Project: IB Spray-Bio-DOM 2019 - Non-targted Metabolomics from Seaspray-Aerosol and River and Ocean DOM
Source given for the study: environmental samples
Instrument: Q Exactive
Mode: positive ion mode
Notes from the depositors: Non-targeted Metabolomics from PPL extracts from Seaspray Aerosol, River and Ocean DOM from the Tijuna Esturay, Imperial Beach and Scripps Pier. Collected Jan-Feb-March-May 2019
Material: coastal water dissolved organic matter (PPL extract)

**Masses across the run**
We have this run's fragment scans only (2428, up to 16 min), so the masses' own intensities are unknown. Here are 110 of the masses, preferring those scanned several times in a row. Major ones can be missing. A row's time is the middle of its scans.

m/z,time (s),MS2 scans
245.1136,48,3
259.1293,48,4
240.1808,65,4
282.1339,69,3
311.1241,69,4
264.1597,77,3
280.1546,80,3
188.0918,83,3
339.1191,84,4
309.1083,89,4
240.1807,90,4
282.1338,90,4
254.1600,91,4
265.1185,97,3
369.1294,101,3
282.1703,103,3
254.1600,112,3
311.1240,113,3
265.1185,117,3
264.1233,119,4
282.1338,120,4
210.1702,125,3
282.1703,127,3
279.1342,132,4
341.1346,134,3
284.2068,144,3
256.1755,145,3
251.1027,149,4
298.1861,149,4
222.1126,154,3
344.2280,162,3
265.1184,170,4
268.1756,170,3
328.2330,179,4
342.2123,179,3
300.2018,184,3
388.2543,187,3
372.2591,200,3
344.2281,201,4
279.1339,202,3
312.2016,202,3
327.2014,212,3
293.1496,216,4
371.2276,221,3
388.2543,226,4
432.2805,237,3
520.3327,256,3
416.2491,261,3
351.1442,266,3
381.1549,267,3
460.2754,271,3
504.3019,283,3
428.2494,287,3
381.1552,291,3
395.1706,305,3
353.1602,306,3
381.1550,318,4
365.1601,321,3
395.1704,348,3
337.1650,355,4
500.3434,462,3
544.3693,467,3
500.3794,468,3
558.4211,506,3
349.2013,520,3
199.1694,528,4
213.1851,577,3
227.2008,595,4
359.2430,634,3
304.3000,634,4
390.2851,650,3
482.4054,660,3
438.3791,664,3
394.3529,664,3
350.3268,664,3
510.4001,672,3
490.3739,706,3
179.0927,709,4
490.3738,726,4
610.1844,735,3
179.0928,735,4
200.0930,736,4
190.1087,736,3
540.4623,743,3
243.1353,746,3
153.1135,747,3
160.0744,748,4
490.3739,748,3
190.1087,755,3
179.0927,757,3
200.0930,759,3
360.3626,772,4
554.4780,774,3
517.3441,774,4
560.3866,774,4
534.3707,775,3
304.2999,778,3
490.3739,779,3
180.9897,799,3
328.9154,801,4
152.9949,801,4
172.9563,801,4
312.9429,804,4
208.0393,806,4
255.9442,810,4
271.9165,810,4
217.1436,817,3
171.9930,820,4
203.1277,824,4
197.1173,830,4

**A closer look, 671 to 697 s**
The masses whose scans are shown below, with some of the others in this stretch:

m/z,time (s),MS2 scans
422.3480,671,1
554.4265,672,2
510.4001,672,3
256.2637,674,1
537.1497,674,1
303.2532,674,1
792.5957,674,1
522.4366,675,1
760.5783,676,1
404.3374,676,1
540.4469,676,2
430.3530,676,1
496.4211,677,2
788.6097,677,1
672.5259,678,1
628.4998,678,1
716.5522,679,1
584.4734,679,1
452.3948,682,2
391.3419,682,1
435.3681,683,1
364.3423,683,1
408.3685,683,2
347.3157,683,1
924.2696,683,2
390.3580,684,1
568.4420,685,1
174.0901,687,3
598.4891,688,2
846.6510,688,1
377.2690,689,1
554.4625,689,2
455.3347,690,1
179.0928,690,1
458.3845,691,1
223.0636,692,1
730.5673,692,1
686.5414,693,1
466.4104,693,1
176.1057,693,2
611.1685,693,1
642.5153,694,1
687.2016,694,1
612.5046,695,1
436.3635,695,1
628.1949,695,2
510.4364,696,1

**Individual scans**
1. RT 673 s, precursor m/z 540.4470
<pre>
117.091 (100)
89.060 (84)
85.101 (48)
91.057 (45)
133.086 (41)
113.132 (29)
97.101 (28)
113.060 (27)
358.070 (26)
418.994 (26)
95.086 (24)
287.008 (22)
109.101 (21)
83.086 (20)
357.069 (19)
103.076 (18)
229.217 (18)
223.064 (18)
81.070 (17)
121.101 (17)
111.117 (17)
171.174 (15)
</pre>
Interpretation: Ion C28H62NO8+, likely [M+NH4]+ of C28H58O8; structure open. Confidence 0.87. Class: Organooxygen compounds. A better scan would help confirm this.

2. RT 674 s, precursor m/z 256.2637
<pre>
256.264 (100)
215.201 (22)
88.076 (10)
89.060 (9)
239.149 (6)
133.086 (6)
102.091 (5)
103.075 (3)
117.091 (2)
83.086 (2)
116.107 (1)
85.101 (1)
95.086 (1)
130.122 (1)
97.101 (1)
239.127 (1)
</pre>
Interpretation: Best ion formula, uncertain: C16H34NO+.

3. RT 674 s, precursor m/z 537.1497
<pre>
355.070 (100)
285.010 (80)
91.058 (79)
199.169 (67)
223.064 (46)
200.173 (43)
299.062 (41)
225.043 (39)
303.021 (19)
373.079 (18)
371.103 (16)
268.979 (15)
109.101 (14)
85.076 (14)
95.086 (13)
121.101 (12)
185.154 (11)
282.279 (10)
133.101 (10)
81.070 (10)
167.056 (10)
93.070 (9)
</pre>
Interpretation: Reads as siloxane background ion. Confidence 0.95.

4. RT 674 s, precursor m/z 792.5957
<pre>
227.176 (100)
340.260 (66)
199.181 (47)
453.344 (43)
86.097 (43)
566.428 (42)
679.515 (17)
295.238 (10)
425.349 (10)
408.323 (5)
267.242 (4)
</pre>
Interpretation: Best ion formula, uncertain: C42H78N7O7+. Confidence 0.61.
Structure candidates for C42H77N7O7 [M+H]+, most likely first: 14% CC(C)CC1NC(=O)C(CC(C)C)NC(=O)C(CC(C)C)NC(=O)C(CC(C)C)NC(=O)C(CC(C)C)NC(=O)C(CC(C)C)NC(=O)C(CC(C)C)NC1=O (in silico); 86% none of these

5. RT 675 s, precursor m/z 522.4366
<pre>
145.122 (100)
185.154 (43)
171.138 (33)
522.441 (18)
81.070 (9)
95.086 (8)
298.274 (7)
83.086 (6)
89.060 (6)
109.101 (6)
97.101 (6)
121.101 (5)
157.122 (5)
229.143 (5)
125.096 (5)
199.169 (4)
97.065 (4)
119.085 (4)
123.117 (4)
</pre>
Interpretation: Best ion formula, uncertain: C28H60NO7+. Confidence 0.55.

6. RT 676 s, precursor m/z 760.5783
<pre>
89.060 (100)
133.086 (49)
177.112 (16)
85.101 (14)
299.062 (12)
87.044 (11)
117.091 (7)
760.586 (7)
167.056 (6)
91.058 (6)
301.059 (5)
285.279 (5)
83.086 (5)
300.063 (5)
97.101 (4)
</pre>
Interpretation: Ion C38H82NO13+, likely [M+NH4]+ of C38H78O13; structure open. Confidence 0.95. Class: Organooxygen compounds.

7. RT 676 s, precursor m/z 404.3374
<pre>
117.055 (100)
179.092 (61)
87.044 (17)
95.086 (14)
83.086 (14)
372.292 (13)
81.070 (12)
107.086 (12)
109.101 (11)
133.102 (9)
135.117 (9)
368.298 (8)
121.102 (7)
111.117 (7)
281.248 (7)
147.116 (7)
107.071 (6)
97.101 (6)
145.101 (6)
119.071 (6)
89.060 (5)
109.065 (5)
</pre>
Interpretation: Best ion formula, uncertain: C22H46NO5+. Another ion of the same compound would help confirm this. Confidence 0.85.

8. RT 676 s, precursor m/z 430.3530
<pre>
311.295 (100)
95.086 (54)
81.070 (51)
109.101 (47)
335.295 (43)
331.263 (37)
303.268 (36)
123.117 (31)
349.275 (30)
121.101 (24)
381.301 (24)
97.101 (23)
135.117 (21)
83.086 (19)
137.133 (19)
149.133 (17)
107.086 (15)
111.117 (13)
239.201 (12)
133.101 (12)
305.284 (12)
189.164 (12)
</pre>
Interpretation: Ion C24H48NO5+, likely [M+NH4]+ of C24H44O5; structure open. Confidence 0.94.
Structure candidates for C24H44O5 [M+NH4]+, most likely first: 27% CCCCCCCCCCCCCCCCC1(OC)C=CC(CC(=O)OC)OO1; 73% none of these

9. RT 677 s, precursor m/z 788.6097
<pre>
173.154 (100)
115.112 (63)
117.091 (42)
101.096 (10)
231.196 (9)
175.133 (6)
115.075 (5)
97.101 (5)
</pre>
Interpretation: Ion C40H86NO13+, likely [M+NH4]+ of C40H82O13; structure open. Confidence 0.88. Class: Organooxygen compounds.
Structure candidates for C40H82O13 [M+NH4]+, most likely first: 49% CCCCOCC(C)OCC(C)OCC(C)OCC(C)OCC(C)OCC(C)OCC(C)OCC(C)OCC(C)OCC(C)OCC(C)OCC(C)O; 15% CCCCOC(C)COC(C)COC(C)COC(C)COC(C)COC(C)COC(C)COC(C)COC(C)COC(C)COC(C)COC(C)CO; 36% none of these

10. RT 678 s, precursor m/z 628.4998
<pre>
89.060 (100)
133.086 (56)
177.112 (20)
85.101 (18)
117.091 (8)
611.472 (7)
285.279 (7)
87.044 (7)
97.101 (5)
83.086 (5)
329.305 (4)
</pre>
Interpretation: Ion C32H70NO10+, likely [M+NH4]+ of C32H66O10; structure open. Confidence 0.97. Class: Organooxygen compounds.

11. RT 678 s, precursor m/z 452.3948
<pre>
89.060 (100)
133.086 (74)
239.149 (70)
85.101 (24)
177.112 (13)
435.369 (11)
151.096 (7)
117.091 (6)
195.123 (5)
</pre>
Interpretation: Neutral losses: NH3 to 435.369. Tentatively CCCCCCCCCCCCCCOCCOCCOCCOCCOCCO or a related isomer (C24H50O6, [M+NH4]+). Confidence 0.68. Class: Organooxygen compounds.

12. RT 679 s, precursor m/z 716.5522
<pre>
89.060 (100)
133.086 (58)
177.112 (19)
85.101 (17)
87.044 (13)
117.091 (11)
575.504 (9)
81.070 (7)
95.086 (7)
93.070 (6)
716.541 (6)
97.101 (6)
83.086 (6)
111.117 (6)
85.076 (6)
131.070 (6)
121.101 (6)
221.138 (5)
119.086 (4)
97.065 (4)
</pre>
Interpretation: Tentatively CCCCCCCCCCCCCCOCCOCCOCCOCCOCCOCCOCCOCCOCCOCCOCCO or a related isomer (C36H74O12, [M+NH4]+). Confidence 0.67. Class: Organooxygen compounds.

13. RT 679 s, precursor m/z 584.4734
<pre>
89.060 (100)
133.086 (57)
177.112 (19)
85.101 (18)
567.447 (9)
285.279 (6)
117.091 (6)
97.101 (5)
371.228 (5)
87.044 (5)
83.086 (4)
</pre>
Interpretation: Tentatively CCCCCCCCCCCCCCOCCOCCOCCOCCOCCOCCOCCOCCO or a related isomer (C30H62O9, [M+NH4]+). Confidence 0.53. Class: Organooxygen compounds.
Structure candidates for C30H62O9 [M+NH4]+, most likely first: 45% CCCCCCCCCCCCCCOCCOCCOCCOCCOCCOCCOCCOCCO; 55% none of these

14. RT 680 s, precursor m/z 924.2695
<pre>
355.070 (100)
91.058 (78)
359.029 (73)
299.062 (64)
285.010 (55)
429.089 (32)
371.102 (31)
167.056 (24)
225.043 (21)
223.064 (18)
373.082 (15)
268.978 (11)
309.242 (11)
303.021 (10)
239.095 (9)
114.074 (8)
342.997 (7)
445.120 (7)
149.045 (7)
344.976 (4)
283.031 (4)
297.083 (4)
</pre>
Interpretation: Reads as siloxane background ion. Confidence 0.95.

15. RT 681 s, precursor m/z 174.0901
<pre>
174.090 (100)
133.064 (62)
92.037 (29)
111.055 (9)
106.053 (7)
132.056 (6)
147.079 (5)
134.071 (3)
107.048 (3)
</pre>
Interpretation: Small ions: 134.071 C7H8N3+, 132.056 C7H6N3+. No confident formula. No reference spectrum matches.

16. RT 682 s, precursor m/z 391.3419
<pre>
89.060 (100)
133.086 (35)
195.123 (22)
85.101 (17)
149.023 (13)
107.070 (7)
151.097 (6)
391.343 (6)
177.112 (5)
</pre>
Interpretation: Likely 2-[2-[2-(2-tetradecoxyethoxy)ethoxy]ethoxy]ethanol, CCCCCCCCCCCCCCOCCOCCOCCOCCO or a close isomer (C22H46O5, [M+H]+). Confidence 0.70.

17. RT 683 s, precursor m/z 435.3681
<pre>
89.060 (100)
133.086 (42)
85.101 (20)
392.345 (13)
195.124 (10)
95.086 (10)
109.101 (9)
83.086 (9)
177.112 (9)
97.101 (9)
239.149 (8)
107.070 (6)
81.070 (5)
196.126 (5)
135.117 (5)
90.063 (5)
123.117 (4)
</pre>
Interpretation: Comes out with scan 11, and the two masses fit one molecule, C24H50O6, as [M+NH4]+ there and [M+H]+ here. Tentatively CCCCCCCCCCCCCCOCCOCCOCCOCCOCCO or a related isomer (C24H50O6, [M+H]+). Confidence 0.53. Class: Organooxygen compounds.

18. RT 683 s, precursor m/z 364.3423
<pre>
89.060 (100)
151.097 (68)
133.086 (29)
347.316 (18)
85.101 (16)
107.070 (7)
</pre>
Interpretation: Neutral losses: NH3 to 347.316. Tentatively 2-[2-(2-tetradecoxyethoxy)ethoxy]ethanol, CCCCCCCCCCCCCCOCCOCCOCCO or a related isomer (C20H42O4, [M+NH4]+). Confidence 0.53.
Structure candidates for C20H42O4 [M+NH4]+, most likely first: 45% 2-[2-(2-tetradecoxyethoxy)ethoxy]ethanol, CCCCCCCCCCCCCCOCCOCCOCCO; 55% none of these

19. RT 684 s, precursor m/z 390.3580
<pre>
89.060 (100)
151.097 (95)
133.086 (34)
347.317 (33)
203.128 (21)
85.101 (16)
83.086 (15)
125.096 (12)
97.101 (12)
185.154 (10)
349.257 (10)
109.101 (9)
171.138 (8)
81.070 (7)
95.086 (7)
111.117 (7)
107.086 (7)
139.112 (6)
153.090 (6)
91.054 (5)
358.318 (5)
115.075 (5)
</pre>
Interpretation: Best ion formula, uncertain: C22H48NO4+. Confidence 0.85.

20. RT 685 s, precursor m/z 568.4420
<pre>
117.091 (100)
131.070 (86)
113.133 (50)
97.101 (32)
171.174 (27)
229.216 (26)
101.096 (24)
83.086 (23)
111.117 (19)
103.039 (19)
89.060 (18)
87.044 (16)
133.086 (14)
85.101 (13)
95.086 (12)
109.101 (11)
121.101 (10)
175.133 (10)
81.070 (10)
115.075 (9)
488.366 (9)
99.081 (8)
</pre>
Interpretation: Tentatively CCCCCCCCCCCCCCCOCCOCCOCCOCCOCCOCCOCC(=O)O or a related isomer (C29H58O9, [M+NH4]+). A better scan would help confirm this. Confidence 0.63.

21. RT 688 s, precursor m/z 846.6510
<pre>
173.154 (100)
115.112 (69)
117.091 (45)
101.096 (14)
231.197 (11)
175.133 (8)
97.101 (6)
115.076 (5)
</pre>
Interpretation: Ion C43H92NO14+, likely [M+NH4]+ of C43H88O14; structure open. Confidence 0.84. Class: Organooxygen compounds.
Structure candidates for C43H88O14 [M+NH4]+, most likely first: 17% CCCCOCC(C)OCC(C)OCC(C)OCC(C)OCC(C)OCC(C)OCC(C)OCC(C)OCC(C)OCC(C)OCC(C)OCC(C)OCC(C)O (in silico); 9% CCCCOC(C)COC(C)COC(C)COC(C)COC(C)COC(C)COC(C)COC(C)COC(C)COC(C)COC(C)COC(C)COC(C)CO; 74% none of these

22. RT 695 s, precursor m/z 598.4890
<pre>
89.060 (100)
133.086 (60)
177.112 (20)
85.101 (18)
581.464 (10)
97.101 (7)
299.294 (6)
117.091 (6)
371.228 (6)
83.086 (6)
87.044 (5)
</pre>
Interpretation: Tentatively CCCCCCCCCCCCCCCOCCOCCOCCOCCOCCOCCOCCOCCO or a related isomer (C31H64O9, [M+NH4]+). Confidence 0.68. Class: Organooxygen compounds.

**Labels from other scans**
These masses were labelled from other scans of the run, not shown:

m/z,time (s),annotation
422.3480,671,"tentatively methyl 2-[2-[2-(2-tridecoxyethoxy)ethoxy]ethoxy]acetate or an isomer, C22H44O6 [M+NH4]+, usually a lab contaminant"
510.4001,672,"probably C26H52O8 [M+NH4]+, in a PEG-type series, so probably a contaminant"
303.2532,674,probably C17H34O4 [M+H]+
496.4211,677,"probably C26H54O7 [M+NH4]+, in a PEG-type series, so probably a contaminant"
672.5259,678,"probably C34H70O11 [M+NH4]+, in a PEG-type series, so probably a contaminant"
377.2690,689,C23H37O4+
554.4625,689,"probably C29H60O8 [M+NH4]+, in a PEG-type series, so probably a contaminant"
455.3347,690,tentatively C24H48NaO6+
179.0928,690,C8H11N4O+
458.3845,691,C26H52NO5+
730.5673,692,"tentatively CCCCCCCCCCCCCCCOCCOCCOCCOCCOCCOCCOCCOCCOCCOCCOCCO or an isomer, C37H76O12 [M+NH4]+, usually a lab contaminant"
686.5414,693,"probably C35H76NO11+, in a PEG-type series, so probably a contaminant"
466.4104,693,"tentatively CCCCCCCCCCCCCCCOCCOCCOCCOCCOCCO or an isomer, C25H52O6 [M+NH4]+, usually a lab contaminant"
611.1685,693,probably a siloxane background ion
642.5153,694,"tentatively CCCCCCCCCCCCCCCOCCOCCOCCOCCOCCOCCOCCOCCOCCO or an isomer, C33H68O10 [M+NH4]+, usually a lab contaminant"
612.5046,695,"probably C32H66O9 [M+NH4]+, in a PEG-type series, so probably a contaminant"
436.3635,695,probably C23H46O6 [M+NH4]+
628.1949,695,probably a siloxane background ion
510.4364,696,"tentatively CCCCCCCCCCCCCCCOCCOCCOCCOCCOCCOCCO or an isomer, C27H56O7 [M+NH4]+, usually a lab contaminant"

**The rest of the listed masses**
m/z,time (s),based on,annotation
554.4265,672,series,"probably a PEG-type polymer or detergent, one of a series with steps of C2H4O"
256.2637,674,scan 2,tentatively C16H34NO+
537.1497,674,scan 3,probably a siloxane background ion
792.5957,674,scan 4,tentatively C42H78N7O7+
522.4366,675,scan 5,tentatively C28H60NO7+
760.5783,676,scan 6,"probably C38H78O13 [M+NH4]+, in a PEG-type series, so probably a contaminant"
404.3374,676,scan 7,tentatively C22H46NO5+
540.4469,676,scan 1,"probably C28H58O8 [M+NH4]+, in a PEG-type series, so probably a contaminant"
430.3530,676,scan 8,probably C24H44O5 [M+NH4]+
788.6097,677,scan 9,probably C40H82O13 [M+NH4]+
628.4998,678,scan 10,"probably C32H66O10 [M+NH4]+, in a PEG-type series, so probably a contaminant"
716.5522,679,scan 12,"tentatively CCCCCCCCCCCCCCOCCOCCOCCOCCOCCOCCOCCOCCOCCOCCOCCO or an isomer, C36H74O12 [M+NH4]+, usually a lab contaminant"
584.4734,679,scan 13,"tentatively CCCCCCCCCCCCCCOCCOCCOCCOCCOCCOCCOCCOCCO or an isomer, C30H62O9 [M+NH4]+, usually a lab contaminant"
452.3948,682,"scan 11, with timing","probably [M+NH4]+ of the molecule that gives 435.3681 (tentatively CCCCCCCCCCCCCCOCCOCCOCCOCCOCCO or an isomer), usually a lab contaminant"
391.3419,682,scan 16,"likely 2-[2-[2-(2-tetradecoxyethoxy)ethoxy]ethoxy]ethanol or an isomer, C22H46O5 [M+H]+, usually a lab contaminant"
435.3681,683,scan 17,"tentatively CCCCCCCCCCCCCCOCCOCCOCCOCCOCCO or an isomer, C24H50O6 [M+H]+, usually a lab contaminant"
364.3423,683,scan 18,"tentatively 2-[2-(2-tetradecoxyethoxy)ethoxy]ethanol or an isomer, C20H42O4 [M+NH4]+, usually a lab contaminant"
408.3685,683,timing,"probably [M+NH4]+ of the molecule that gives 391.3419 (C22H46O5), usually a lab contaminant"
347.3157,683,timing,"probably [M+H]+ of the molecule that gives 364.3423 (tentatively 2-[2-(2-tetradecoxyethoxy)ethoxy]ethanol or an isomer), usually a lab contaminant"
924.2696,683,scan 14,probably a siloxane background ion
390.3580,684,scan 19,tentatively C22H48NO4+
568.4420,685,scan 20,"tentatively CCCCCCCCCCCCCCCOCCOCCOCCOCCOCCOCCOCC(=O)O or an isomer, C29H58O9 [M+NH4]+, usually a lab contaminant"
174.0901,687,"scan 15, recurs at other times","unknown (perhaps background, or a peak's tail)"
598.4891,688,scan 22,"tentatively CCCCCCCCCCCCCCCOCCOCCOCCOCCOCCOCCOCCOCCO or an isomer, C31H64O9 [M+NH4]+, usually a lab contaminant"
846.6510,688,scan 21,probably C43H88O14 [M+NH4]+
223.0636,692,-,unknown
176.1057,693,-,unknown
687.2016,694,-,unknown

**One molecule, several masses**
- At 682 s, 2 masses probably come from one molecule, likely 2-[2-[2-(2-tetradecoxyethoxy)ethoxy]ethoxy]ethanol or an isomer (C22H46O5), usually a lab contaminant: 391.3419 [M+H]+ and 408.3685 [M+NH4]+.
- At 683 s, 2 masses probably come from one molecule, tentatively CCCCCCCCCCCCCCOCCOCCOCCOCCOCCO or an isomer (C24H50O6), usually a lab contaminant: 435.3681 [M+H]+ and 452.3948 [M+NH4]+.
- At 683 s, 2 masses probably come from one molecule, tentatively 2-[2-(2-tetradecoxyethoxy)ethoxy]ethanol or an isomer (C20H42O4), usually a lab contaminant: 364.3423 [M+NH4]+ and 347.3157 [M+H]+.